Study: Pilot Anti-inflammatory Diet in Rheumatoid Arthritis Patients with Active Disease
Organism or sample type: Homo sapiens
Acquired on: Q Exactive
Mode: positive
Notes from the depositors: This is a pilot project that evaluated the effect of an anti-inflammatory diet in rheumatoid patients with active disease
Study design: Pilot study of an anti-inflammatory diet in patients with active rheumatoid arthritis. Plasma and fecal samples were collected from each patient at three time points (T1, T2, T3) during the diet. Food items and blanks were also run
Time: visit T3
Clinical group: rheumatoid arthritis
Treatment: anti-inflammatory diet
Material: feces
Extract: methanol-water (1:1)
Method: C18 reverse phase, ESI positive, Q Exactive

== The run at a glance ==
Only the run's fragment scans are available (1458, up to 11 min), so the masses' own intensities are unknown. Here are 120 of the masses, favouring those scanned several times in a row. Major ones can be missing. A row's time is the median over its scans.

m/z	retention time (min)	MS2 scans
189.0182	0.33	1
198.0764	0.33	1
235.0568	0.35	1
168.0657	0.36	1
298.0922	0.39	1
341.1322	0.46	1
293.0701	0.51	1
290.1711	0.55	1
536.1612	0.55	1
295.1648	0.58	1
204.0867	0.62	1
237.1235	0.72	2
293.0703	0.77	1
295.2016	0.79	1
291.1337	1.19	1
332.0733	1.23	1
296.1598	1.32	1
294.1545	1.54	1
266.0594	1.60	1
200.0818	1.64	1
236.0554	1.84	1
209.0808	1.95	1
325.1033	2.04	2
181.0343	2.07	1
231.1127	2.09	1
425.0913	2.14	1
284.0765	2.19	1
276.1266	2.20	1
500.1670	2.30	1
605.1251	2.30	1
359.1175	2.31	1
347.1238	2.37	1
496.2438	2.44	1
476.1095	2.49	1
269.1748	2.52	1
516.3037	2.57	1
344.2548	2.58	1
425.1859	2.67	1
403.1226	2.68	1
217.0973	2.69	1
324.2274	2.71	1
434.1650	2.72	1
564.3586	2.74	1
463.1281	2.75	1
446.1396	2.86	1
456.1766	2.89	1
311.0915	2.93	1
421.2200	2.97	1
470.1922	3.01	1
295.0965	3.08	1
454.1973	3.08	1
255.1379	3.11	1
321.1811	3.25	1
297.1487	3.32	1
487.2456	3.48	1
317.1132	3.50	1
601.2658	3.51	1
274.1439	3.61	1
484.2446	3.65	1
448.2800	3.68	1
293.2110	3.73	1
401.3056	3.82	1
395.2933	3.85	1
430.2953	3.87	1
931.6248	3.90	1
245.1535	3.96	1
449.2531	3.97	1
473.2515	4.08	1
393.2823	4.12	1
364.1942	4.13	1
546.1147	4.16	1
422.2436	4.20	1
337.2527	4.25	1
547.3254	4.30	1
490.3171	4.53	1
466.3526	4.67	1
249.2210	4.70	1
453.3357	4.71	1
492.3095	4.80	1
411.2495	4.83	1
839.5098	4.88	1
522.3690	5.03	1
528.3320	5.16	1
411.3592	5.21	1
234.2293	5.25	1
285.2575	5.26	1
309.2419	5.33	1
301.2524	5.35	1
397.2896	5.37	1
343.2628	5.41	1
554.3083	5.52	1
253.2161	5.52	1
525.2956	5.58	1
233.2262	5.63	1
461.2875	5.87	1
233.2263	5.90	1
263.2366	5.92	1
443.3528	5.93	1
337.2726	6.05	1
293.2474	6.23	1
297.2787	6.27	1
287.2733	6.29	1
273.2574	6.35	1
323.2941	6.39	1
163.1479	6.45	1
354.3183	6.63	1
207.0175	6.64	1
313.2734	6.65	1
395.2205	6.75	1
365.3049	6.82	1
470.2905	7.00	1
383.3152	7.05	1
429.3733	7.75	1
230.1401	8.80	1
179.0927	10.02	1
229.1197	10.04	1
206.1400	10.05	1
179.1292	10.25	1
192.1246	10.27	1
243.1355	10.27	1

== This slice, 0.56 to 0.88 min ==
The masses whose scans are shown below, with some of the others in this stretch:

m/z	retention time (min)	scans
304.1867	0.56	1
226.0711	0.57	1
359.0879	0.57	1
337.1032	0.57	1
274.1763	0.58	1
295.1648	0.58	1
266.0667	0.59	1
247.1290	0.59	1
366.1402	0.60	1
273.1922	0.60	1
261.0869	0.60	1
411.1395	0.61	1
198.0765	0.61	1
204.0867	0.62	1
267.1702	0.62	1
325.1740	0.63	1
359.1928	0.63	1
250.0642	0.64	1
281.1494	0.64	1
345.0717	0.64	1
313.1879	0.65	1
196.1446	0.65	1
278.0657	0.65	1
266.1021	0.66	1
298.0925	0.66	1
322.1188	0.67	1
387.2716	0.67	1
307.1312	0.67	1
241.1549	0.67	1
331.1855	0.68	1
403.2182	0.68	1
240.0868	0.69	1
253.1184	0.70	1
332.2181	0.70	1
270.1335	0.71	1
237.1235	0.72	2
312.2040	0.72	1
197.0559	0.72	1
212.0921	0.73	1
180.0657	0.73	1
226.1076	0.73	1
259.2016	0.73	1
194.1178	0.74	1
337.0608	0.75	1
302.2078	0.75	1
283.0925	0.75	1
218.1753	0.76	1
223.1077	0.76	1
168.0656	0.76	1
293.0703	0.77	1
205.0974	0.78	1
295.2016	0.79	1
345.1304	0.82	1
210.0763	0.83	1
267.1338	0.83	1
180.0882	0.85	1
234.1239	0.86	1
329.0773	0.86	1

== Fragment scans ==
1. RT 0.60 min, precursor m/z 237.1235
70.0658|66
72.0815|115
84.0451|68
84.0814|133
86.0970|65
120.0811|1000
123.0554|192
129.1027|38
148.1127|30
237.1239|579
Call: Likely formula C12H16N2O3 ([M+H]+, ion C12H17N2O3+).
Annotated peaks: 70.0658 C4H8N+ | 72.0815 C4H10N+ | 84.0451 C4H6NO+ | 84.0814 C5H10N+ | 86.0970 C5H12N+ | 120.0811 C8H10N+ | 123.0554 C6H7N2O+ | 237.1239 C12H17N2O3+ (precursor)

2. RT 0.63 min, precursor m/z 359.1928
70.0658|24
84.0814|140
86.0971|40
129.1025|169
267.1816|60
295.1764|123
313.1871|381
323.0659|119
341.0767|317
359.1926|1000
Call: Ion formula probably C15H27N4O6+. A better scan would help confirm this.
Annotated peaks: 70.0658 C4H8N+ | 84.0814 C5H10N+ | 86.0971 C5H12N+ | 129.1025 C6H13N2O+ | 295.1764 C14H23N4O3+ | 313.1871 C14H25N4O4+ | 359.1926 C15H27N4O6+ (precursor)

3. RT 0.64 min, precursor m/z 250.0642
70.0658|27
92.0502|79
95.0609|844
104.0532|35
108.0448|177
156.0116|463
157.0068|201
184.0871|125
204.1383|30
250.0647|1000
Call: The ion is C11H12N3O2S+.
Annotated peaks: 92.0502 C6H6N+ | 95.0609 C5H7N2+ | 108.0448 C6H6NO+ | 156.0116 C6H6NO2S+ | 157.0068 C5H5N2O2S+ | 184.0871 C11H10N3+ | 250.0647 C11H12N3O2S+ (precursor)

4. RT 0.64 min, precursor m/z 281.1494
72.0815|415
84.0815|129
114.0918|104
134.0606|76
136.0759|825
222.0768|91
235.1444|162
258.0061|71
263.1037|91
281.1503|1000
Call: Likely formula C14H20N2O4 ([M+H]+, ion C14H21N2O4+).
Annotated peaks: 72.0815 C4H10N+ | 84.0815 C5H10N+ | 114.0918 C6H12NO+ | 134.0606 C8H8NO+ | 136.0759 C8H10NO+ | 222.0768 C11H12NO4+ | 235.1444 C13H19N2O2+ | 281.1503 C14H21N2O4+ (precursor)
Structure candidates for C14H20N2O4 [M+H]+, most likely first: Val-Tyr, CC(C)C(N)C(=O)NC(Cc1ccc(O)cc1)C(=O)O, p=17% | Tyrosyl-Valine, CC(C)C(NC(=O)C(N)Cc1ccc(O)cc1)C(=O)O, p=4% | something else, p=79%

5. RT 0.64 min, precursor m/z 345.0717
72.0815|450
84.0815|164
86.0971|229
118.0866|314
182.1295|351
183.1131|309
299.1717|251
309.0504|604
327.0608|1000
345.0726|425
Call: Precursor loses H2O to 327.0608, 2 H2O to 309.0504. Formula candidates: C16H13N2O7+, score 0.85. If right, neutral C16H12N2O7, [M+H]+. Under C16H13N2O7+: assigned product ions: 327.0608 C16H11N2O6+, 309.0504 C16H9N2O5+. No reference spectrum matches.

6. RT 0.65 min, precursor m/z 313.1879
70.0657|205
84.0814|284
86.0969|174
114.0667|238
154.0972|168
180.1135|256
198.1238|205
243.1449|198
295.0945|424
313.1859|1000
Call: Low-mass fragments fit 154.0972 C7H12N3O+, 114.0667 C4H8N3O+, 86.0969 C5H12N+, 84.0814 C5H10N+, 70.0657 C4H8N+. No confident formula. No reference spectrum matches.

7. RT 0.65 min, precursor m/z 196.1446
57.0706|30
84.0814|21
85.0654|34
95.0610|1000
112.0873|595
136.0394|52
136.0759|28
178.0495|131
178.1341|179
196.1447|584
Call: Likely formula C10H17N3O ([M+H]+, ion C10H18N3O+).
Annotated peaks: 95.0610 C5H7N2+ | 112.0873 C5H10N3+ | 178.1341 C10H16N3+ | 196.1447 C10H18N3O+ (precursor)

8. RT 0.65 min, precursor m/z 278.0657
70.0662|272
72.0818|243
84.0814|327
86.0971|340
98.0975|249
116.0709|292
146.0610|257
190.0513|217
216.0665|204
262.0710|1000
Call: Ion formula probably C13H12NO6+.

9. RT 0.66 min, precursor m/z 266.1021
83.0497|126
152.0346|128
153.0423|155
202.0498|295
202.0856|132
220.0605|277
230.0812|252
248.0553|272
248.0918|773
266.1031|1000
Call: The ion is C13H16NO5+.
Annotated peaks: 83.0497 C5H7O+ | 152.0346 C7H6NO3+ | 153.0423 C7H7NO3+• | 202.0498 C11H8NO3+ | 202.0856 C12H12NO2+ | 220.0605 C11H10NO4+ | 230.0812 C13H12NO3+ | 248.0918 C13H14NO4+ | 266.1031 C13H16NO5+ (precursor)

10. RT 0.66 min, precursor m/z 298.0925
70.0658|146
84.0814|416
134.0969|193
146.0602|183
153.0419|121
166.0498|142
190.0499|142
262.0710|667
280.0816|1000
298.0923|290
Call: Likely formula C13H15NO7 ([M+H]+, ion C13H16NO7+).
Annotated peaks: 70.0658 C4H8N+ | 84.0814 C5H10N+ | 134.0969 C9H12N+ | 146.0602 C9H8NO+ | 153.0419 C7H7NO3+• | 166.0498 C8H8NO3+ | 190.0499 C10H8NO3+ | 262.0710 C13H12NO5+ | 280.0816 C13H14NO6+ | 298.0923 C13H16NO7+ (precursor)

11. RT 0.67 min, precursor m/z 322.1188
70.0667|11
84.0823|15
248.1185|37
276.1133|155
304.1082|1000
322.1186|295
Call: Likely formula C18H15N3O3 ([M+H]+, ion C18H16N3O3+).
Annotated peaks: 276.1133 C17H14N3O+ | 304.1082 C18H14N3O2+ | 322.1186 C18H16N3O3+ (precursor)
Structure candidates for C18H15N3O3 [M+H]+, most likely first: Brevianamide M, O=C1NC(O)c2nc3ccccc3c(=O)n2C1Cc1ccccc1, p=50% | O=C1C2=C(C3=NCCc4c[nH]c1c43)C1(C=CC(=O)C3OC31)CCN2 (in silico), p=5% | something else, p=45%

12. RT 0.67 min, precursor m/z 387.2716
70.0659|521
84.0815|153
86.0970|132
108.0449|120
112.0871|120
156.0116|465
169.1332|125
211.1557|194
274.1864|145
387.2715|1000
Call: Likely formula C17H34N6O4 ([M+H]+, ion C17H35N6O4+).
Annotated peaks: 70.0659 C4H8N+ | 84.0815 C5H10N+ | 86.0970 C5H12N+ | 108.0449 C6H6NO+ | 112.0871 C5H10N3+ | 169.1332 C9H17N2O+ | 211.1557 C10H19N4O+ | 387.2715 C17H35N6O4+ (precursor)
Structure candidates for C17H34N6O4 [M+H]+, most likely first: Arg-Val-Ile, CCC(C)C(NC(=O)C(NC(=O)C(N)CCCN=C(N)N)C(C)C)C(=O)O, p=18% | something else, p=82%

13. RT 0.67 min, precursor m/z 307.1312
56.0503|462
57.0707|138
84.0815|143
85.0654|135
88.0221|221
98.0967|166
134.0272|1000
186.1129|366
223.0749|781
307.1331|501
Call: Likely CCCCC(=O)NC(CCSCC(N)C(=O)O)C(=O)O or a close isomer (C12H22N2O5S, [M+H]+).
Annotated peaks: 56.0503 C3H6N+ | 57.0707 C4H9+ | 84.0815 C5H10N+ | 85.0654 C5H9O+ | 88.0221 C3H6NS+ | 98.0967 C6H12N+ | 134.0272 C4H8NO2S+ | 186.1129 C9H16NO3+ | 223.0749 C7H15N2O4S+ | 307.1331 C12H23N2O5S+ (precursor)
Structure candidates for C12H22N2O5S [M+H]+, most likely first: CCCCC(=O)NC(CCSCC(N)C(=O)O)C(=O)O, p=29% | something else, p=71%

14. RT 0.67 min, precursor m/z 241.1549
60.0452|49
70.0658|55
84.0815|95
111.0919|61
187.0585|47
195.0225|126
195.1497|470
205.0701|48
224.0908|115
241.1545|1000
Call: Ion formula probably C12H21N2O3+.
Annotated peaks: 60.0452 C2H6NO+ | 70.0658 C4H8N+ | 84.0815 C5H10N+ | 111.0919 C6H11N2+ | 195.1497 C11H19N2O+ | 241.1545 C12H21N2O3+ (precursor)

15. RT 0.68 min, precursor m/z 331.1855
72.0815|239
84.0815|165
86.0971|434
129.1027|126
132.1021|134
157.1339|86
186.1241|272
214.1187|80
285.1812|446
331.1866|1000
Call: Ion formula probably C15H27N2O6+.
Annotated peaks: 72.0815 C4H10N+ | 84.0815 C5H10N+ | 86.0971 C5H12N+ | 129.1027 C6H13N2O+ | 132.1021 C6H14NO2+ | 157.1339 C8H17N2O+ | 285.1812 C14H25N2O4+ | 331.1866 C15H27N2O6+ (precursor)

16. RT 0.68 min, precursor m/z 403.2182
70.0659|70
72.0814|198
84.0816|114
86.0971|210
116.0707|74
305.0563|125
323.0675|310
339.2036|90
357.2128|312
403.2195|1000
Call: Likely formula C17H30N4O7 ([M+H]+, ion C17H31N4O7+). A better scan would help confirm this.
Annotated peaks: 70.0659 C4H8N+ | 72.0814 C4H10N+ | 84.0816 C5H10N+ | 86.0971 C5H12N+ | 116.0707 C5H10NO2+ | 339.2036 C16H27N4O4+ | 357.2128 C16H29N4O5+ | 403.2195 C17H31N4O7+ (precursor)

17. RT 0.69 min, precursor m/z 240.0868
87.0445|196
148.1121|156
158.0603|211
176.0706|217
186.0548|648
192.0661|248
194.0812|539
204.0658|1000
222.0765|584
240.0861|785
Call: The ion is C11H14NO5+.
Annotated peaks: 87.0445 C4H7O2+ | 158.0603 C10H8NO+ | 176.0706 C10H10NO2+ | 186.0548 C11H8NO2+ | 192.0661 C10H10NO3+ | 194.0812 C10H12NO3+ | 204.0658 C11H10NO3+ | 222.0765 C11H12NO4+ | 240.0861 C11H14NO5+ (precursor)

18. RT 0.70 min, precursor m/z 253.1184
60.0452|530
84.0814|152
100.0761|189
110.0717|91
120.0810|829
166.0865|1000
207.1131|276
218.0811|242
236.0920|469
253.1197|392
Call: Likely Ser-phe, NC(CO)C(=O)NC(Cc1ccccc1)C(=O)O or a close isomer (C12H16N2O4, [M+H]+).
Annotated peaks: 60.0452 C2H6NO+ | 84.0814 C5H10N+ | 100.0761 C5H10NO+ | 120.0810 C8H10N+ | 166.0865 C9H12NO2+ | 207.1131 C11H15N2O2+ | 218.0811 C12H12NO3+ | 236.0920 C12H14NO4+ | 253.1197 C12H17N2O4+ (precursor)

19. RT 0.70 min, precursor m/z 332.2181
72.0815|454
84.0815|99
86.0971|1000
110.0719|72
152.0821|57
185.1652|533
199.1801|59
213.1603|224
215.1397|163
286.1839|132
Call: Likely formula C15H29N3O5 ([M+H]+, ion C15H30N3O5+).
Annotated peaks: 72.0815 C4H10N+ | 84.0815 C5H10N+ | 86.0971 C5H12N+ | 110.0719 C5H8N3+ | 152.0821 C7H10N3O+ | 185.1652 C10H21N2O+ | 199.1801 C11H23N2O+ | 213.1603 C11H21N2O2+ | 215.1397 C10H19N2O3+
Structure candidates for C15H29N3O5 [M+H]+, most likely first: Leu-Val-Thr, CC(C)CC(N)C(=O)NC(C(=O)NC(C(=O)O)C(C)O)C(C)C, p=9% | Ile-Val-Thr, CCC(C)C(N)C(=O)NC(C(=O)NC(C(=O)O)C(C)O)C(C)C, p=3% | something else, p=88%

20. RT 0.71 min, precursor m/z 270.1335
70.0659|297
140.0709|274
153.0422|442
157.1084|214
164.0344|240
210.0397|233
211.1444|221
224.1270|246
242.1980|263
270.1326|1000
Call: Ion formula probably C13H20NO5+.

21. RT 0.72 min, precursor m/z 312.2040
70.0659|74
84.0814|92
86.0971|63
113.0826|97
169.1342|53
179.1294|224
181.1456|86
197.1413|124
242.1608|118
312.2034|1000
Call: Low-mass fragments fit 169.1342 C9H17N2O+, 113.0826 C4H9N4+, 86.0971 C5H12N+, 84.0814 C5H10N+. No confident formula. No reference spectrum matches.

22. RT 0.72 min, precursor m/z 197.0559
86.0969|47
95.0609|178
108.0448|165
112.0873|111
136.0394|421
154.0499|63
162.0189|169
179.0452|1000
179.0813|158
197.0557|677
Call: Likely formula C8H8N2O4 ([M+H]+, ion C8H9N2O4+).
Annotated peaks: 95.0609 C5H7N2+ | 108.0448 C6H6NO+ | 136.0394 C7H6NO2+ | 154.0499 C7H8NO3+ | 179.0452 C8H7N2O3+ | 197.0557 C8H9N2O4+ (precursor)
Structure candidates for C8H8N2O4 [M+H]+, most likely first: 5-(carbamoylamino)-2-hydroxybenzoic acid, NC(=O)Nc1ccc(O)c(C(=O)O)c1, p=53% | 3-(6-methyl-2,4-dioxo-1H-pyrimidin-5-yl)prop-2-enoic acid, Cc1[nH]c(=O)[nH]c(=O)c1C=CC(=O)O, p=5% | something else, p=42%

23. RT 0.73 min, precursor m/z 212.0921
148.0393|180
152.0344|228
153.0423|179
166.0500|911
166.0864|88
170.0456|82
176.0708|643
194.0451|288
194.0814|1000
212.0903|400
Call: Tentatively CC(O)CNc1cc(C(=O)O)ccc1O (C10H13NO4, [M+H]+). Likely class: Benzene and substituted derivatives.
Annotated peaks: 148.0393 C8H6NO2+ | 152.0344 C7H6NO3+ | 153.0423 C7H7NO3+• | 166.0500 C8H8NO3+ | 166.0864 C9H12NO2+ | 170.0456 C7H8NO4+ | 176.0708 C10H10NO2+ | 194.0814 C10H12NO3+ | 212.0903 C10H14NO4+ (precursor)
Structure candidates for C10H13NO4 [M+H]+, most likely first: CC(O)CNc1cc(C(=O)O)ccc1O, p=66% | something else, p=34%

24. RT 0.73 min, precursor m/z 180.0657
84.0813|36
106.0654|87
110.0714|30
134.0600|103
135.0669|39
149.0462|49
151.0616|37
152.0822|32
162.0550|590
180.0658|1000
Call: The ion is C9H10NO3+. Possibly formed in the source.
Annotated peaks: 106.0654 C7H8N+ | 134.0600 C8H8NO+ | 162.0550 C9H8NO2+ | 180.0658 C9H10NO3+ (precursor)

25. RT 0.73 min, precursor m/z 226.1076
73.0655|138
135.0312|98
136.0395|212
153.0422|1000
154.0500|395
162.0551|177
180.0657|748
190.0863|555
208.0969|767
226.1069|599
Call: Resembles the [M+H]+ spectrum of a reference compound (CC(CC(=O)O)Nc1cc(C(=O)O)ccc1O, m/z 240.0866); the precursor differs by +H2 -O. That gives C11H15NO4 ([M+H]+). The formula is firmer than the structure.
Annotated peaks: 73.0655 C4H9O+ | 136.0395 C7H6NO2+ | 153.0422 C7H7NO3+• | 154.0500 C7H8NO3+ | 162.0551 C9H8NO2+ | 180.0657 C9H10NO3+ | 190.0863 C11H12NO2+ | 208.0969 C11H14NO3+ | 226.1069 C11H16NO4+ (precursor)

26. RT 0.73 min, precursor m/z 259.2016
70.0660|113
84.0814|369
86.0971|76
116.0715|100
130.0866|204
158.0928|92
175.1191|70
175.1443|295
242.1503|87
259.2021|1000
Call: Likely formula C13H26N2O3 ([M+H]+, ion C13H27N2O3+).
Annotated peaks: 70.0660 C4H8N+ | 84.0814 C5H10N+ | 86.0971 C5H12N+ | 116.0715 C5H10NO2+ | 130.0866 C6H12NO2+ | 175.1443 C8H19N2O2+ | 259.2021 C13H27N2O3+ (precursor)
Structure candidates for C13H26N2O3 [M+H]+, most likely first: 6-(dimethylamino)-2-(pentanoylamino)hexanoic acid, CCCCC(=O)NC(CCCCN(C)C)C(=O)O, p=28% | something else, p=72%

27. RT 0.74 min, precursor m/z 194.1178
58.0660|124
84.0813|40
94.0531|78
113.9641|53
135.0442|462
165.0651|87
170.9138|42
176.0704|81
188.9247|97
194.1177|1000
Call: Tentatively (4-carboxyphenyl)methyl-trimethylazanium, C[N+](C)(C)Cc1ccc(C(=O)O)cc1 (C11H16NO2, [M]+).
Annotated peaks: 58.0660 C3H8N+ | 84.0813 C5H10N+ | 135.0442 C8H7O2+ | 194.1177 C11H16NO2+ (precursor)
Structure candidates for C11H16NO2 [M]+, most likely first: (4-carboxyphenyl)methyl-trimethylazanium, C[N+](C)(C)Cc1ccc(C(=O)O)cc1, p=61% | (3-carboxyphenyl)methyl-trimethylazanium, C[N+](C)(C)Cc1cccc(C(=O)O)c1, p=3% | something else, p=36%

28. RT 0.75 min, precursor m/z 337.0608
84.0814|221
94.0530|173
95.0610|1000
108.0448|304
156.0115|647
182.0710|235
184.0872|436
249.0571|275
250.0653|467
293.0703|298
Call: Likely formula C13H12N4O5S ([M+H]+, ion C13H13N4O5S+).
Annotated peaks: 94.0530 C5H6N2+• | 95.0610 C5H7N2+ | 108.0448 C6H6NO+ | 156.0115 C6H6NO2S+ | 182.0710 C11H8N3+ | 184.0872 C11H10N3+ | 249.0571 C11H11N3O2S+• | 250.0653 C11H12N3O2S+ | 293.0703 C12H13N4O3S+

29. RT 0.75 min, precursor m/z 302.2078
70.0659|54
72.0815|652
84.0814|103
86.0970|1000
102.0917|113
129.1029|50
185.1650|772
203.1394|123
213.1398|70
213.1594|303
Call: [M+H]+ of C14H27N3O4; a weak lead is Ile-Val-Ala, CCC(C)C(N)C(=O)NC(C(=O)NC(C)C(=O)O)C(C)C or something close to it.
Annotated peaks: 70.0659 C4H8N+ | 72.0815 C4H10N+ | 84.0814 C5H10N+ | 86.0970 C5H12N+ | 102.0917 C5H12NO+ | 129.1029 C6H13N2O+ | 185.1650 C10H21N2O+ | 203.1394 C9H19N2O3+ | 213.1398 C14H17N2+ | 213.1594 C11H21N2O2+
Structure candidates for C14H27N3O4 [M+H]+, most likely first: Ile-Val-Ala, CCC(C)C(N)C(=O)NC(C(=O)NC(C)C(=O)O)C(C)C, p=24% | Val-Ile-Ala, CCC(C)C(NC(=O)C(N)C(C)C)C(=O)NC(C)C(=O)O, p=4% | Leu-Val-Ala, CC(C)CC(N)C(=O)NC(C(=O)NC(C)C(=O)O)C(C)C, p=3% | something else, p=69%

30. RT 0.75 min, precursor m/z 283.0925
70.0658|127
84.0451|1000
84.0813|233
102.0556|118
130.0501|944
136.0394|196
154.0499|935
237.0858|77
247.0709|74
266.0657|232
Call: Likely formula C12H14N2O6 ([M+H]+, ion C12H15N2O6+).
Annotated peaks: 70.0658 C4H8N+ | 84.0451 C4H6NO+ | 84.0813 C5H10N+ | 102.0556 C4H8NO2+ | 130.0501 C5H8NO3+ | 136.0394 C7H6NO2+ | 154.0499 C7H8NO3+ | 247.0709 C12H11N2O4+ | 266.0657 C12H12NO6+
Structure candidates for C12H14N2O6 [M+H]+, most likely first: NC(CCC(=O)Nc1ccc(O)c(C(=O)O)c1)C(=O)O, p=6% | NC(CCC(=O)Nc1cc(C(=O)O)ccc1O)C(=O)O (in silico), p=4% | something else, p=90%

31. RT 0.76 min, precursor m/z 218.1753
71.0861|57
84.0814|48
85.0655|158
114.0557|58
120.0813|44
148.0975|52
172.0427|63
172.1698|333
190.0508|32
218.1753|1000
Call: Ion formula probably C11H24NO3+.
Annotated peaks: 71.0861 C5H11+ | 84.0814 C5H10N+ | 85.0655 C5H9O+ | 114.0557 C5H8NO2+ | 120.0813 C8H10N+ | 148.0975 C6H14NO3+ | 172.1698 C10H22NO+ | 218.1753 C11H24NO3+ (precursor)

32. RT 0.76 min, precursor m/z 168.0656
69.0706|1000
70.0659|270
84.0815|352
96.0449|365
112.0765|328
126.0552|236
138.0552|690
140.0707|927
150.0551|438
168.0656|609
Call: Ion formula probably C8H10NO3+. This spectrum alone may not be enough to confirm it.
Annotated peaks: 69.0706 C5H9+ | 70.0659 C4H8N+ | 84.0815 C5H10N+ | 96.0449 C5H6NO+ | 112.0765 C6H10NO+ | 126.0552 C6H8NO2+ | 138.0552 C7H8NO2+ | 140.0707 C7H10NO2+ | 150.0551 C8H8NO2+ | 168.0656 C8H10NO3+ (precursor)

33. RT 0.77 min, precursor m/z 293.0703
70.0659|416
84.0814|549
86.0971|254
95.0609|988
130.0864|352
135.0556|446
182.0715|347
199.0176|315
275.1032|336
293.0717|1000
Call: Likely formula C12H12N4O3S ([M+H]+, ion C12H13N4O3S+).
Annotated peaks: 70.0659 C4H8N+ | 95.0609 C5H7N2+ | 135.0556 C7H7N2O+ | 182.0715 C11H8N3+ | 199.0176 C7H7N2O3S+ | 293.0717 C12H13N4O3S+ (precursor)

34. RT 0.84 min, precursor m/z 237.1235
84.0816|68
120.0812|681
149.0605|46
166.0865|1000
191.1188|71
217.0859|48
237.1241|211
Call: Likely formula C12H16N2O3 ([M+H]+, ion C12H17N2O3+).
Annotated peaks: 84.0816 C5H10N+ | 120.0812 C8H10N+ | 149.0605 C9H9O2+ | 166.0865 C9H12NO2+ | 191.1188 C11H15N2O+ | 237.1241 C12H17N2O3+ (precursor)
Structure candidates for C12H16N2O3 [M+H]+, most likely first: Ala-phe, CC(N)C(=O)NC(Cc1ccccc1)C(=O)O, p=31% | something else, p=69%

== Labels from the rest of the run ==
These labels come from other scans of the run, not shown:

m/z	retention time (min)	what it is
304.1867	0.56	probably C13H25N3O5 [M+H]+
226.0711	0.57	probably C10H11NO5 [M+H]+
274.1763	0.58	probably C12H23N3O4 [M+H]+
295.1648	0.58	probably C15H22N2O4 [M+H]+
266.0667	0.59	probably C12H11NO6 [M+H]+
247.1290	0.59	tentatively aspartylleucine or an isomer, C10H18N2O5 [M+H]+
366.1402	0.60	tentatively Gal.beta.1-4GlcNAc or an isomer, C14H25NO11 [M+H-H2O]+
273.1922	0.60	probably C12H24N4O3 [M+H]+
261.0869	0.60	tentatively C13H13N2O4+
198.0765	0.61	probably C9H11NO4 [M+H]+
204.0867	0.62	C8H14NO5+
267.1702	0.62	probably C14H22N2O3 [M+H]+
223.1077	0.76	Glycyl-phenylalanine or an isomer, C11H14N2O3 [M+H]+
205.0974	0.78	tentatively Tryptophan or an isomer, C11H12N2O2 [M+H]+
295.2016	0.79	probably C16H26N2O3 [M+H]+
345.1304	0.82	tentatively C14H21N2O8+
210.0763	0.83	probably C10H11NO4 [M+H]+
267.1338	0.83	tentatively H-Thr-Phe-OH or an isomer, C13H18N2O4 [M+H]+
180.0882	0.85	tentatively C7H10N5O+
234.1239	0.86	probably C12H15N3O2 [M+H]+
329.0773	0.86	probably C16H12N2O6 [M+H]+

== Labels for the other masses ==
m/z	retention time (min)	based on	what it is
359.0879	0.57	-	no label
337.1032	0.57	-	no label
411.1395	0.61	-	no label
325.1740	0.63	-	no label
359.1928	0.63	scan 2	tentatively C15H27N4O6+
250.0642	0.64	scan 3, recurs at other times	C11H12N3O2S+ (perhaps background, or a peak's tail)
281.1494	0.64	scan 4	probably C14H20N2O4 [M+H]+
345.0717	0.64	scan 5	no label
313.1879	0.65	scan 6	no label
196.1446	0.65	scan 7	probably C10H17N3O [M+H]+
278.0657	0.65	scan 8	tentatively C13H12NO6+
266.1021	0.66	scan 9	C13H16NO5+
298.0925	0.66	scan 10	probably C13H15NO7 [M+H]+
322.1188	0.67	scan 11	probably C18H15N3O3 [M+H]+
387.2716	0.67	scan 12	probably C17H34N6O4 [M+H]+
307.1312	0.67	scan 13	likely CCCCC(=O)NC(CCSCC(N)C(=O)O)C(=O)O or an isomer, C12H22N2O5S [M+H]+
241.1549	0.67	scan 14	tentatively C12H21N2O3+
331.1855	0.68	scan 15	tentatively C15H27N2O6+
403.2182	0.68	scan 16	probably C17H30N4O7 [M+H]+
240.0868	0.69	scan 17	C11H14NO5+
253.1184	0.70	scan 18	likely Ser-phe or an isomer, C12H16N2O4 [M+H]+
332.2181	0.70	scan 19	probably C15H29N3O5 [M+H]+
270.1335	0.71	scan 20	tentatively C13H20NO5+
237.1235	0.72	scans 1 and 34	probably C12H16N2O3 [M+H]+
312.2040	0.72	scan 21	no label
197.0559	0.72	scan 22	probably C8H8N2O4 [M+H]+
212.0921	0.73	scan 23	tentatively CC(O)CNc1cc(C(=O)O)ccc1O, C10H13NO4 [M+H]+
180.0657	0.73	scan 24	C9H10NO3+
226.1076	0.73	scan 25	probably C11H15NO4 [M+H]+
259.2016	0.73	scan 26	probably C13H26N2O3 [M+H]+
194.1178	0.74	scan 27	tentatively (4-carboxyphenyl)methyl-trimethylazanium, C11H16NO2 [M]+, usually a lab contaminant
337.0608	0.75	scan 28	probably C13H12N4O5S [M+H]+
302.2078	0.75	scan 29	tentatively Ile-Val-Ala or an isomer, C14H27N3O4 [M+H]+
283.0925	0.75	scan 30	probably C12H14N2O6 [M+H]+
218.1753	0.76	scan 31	tentatively C11H24NO3+
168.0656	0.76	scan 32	tentatively C8H10NO3+
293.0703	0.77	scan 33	probably C12H12N4O3S [M+H]+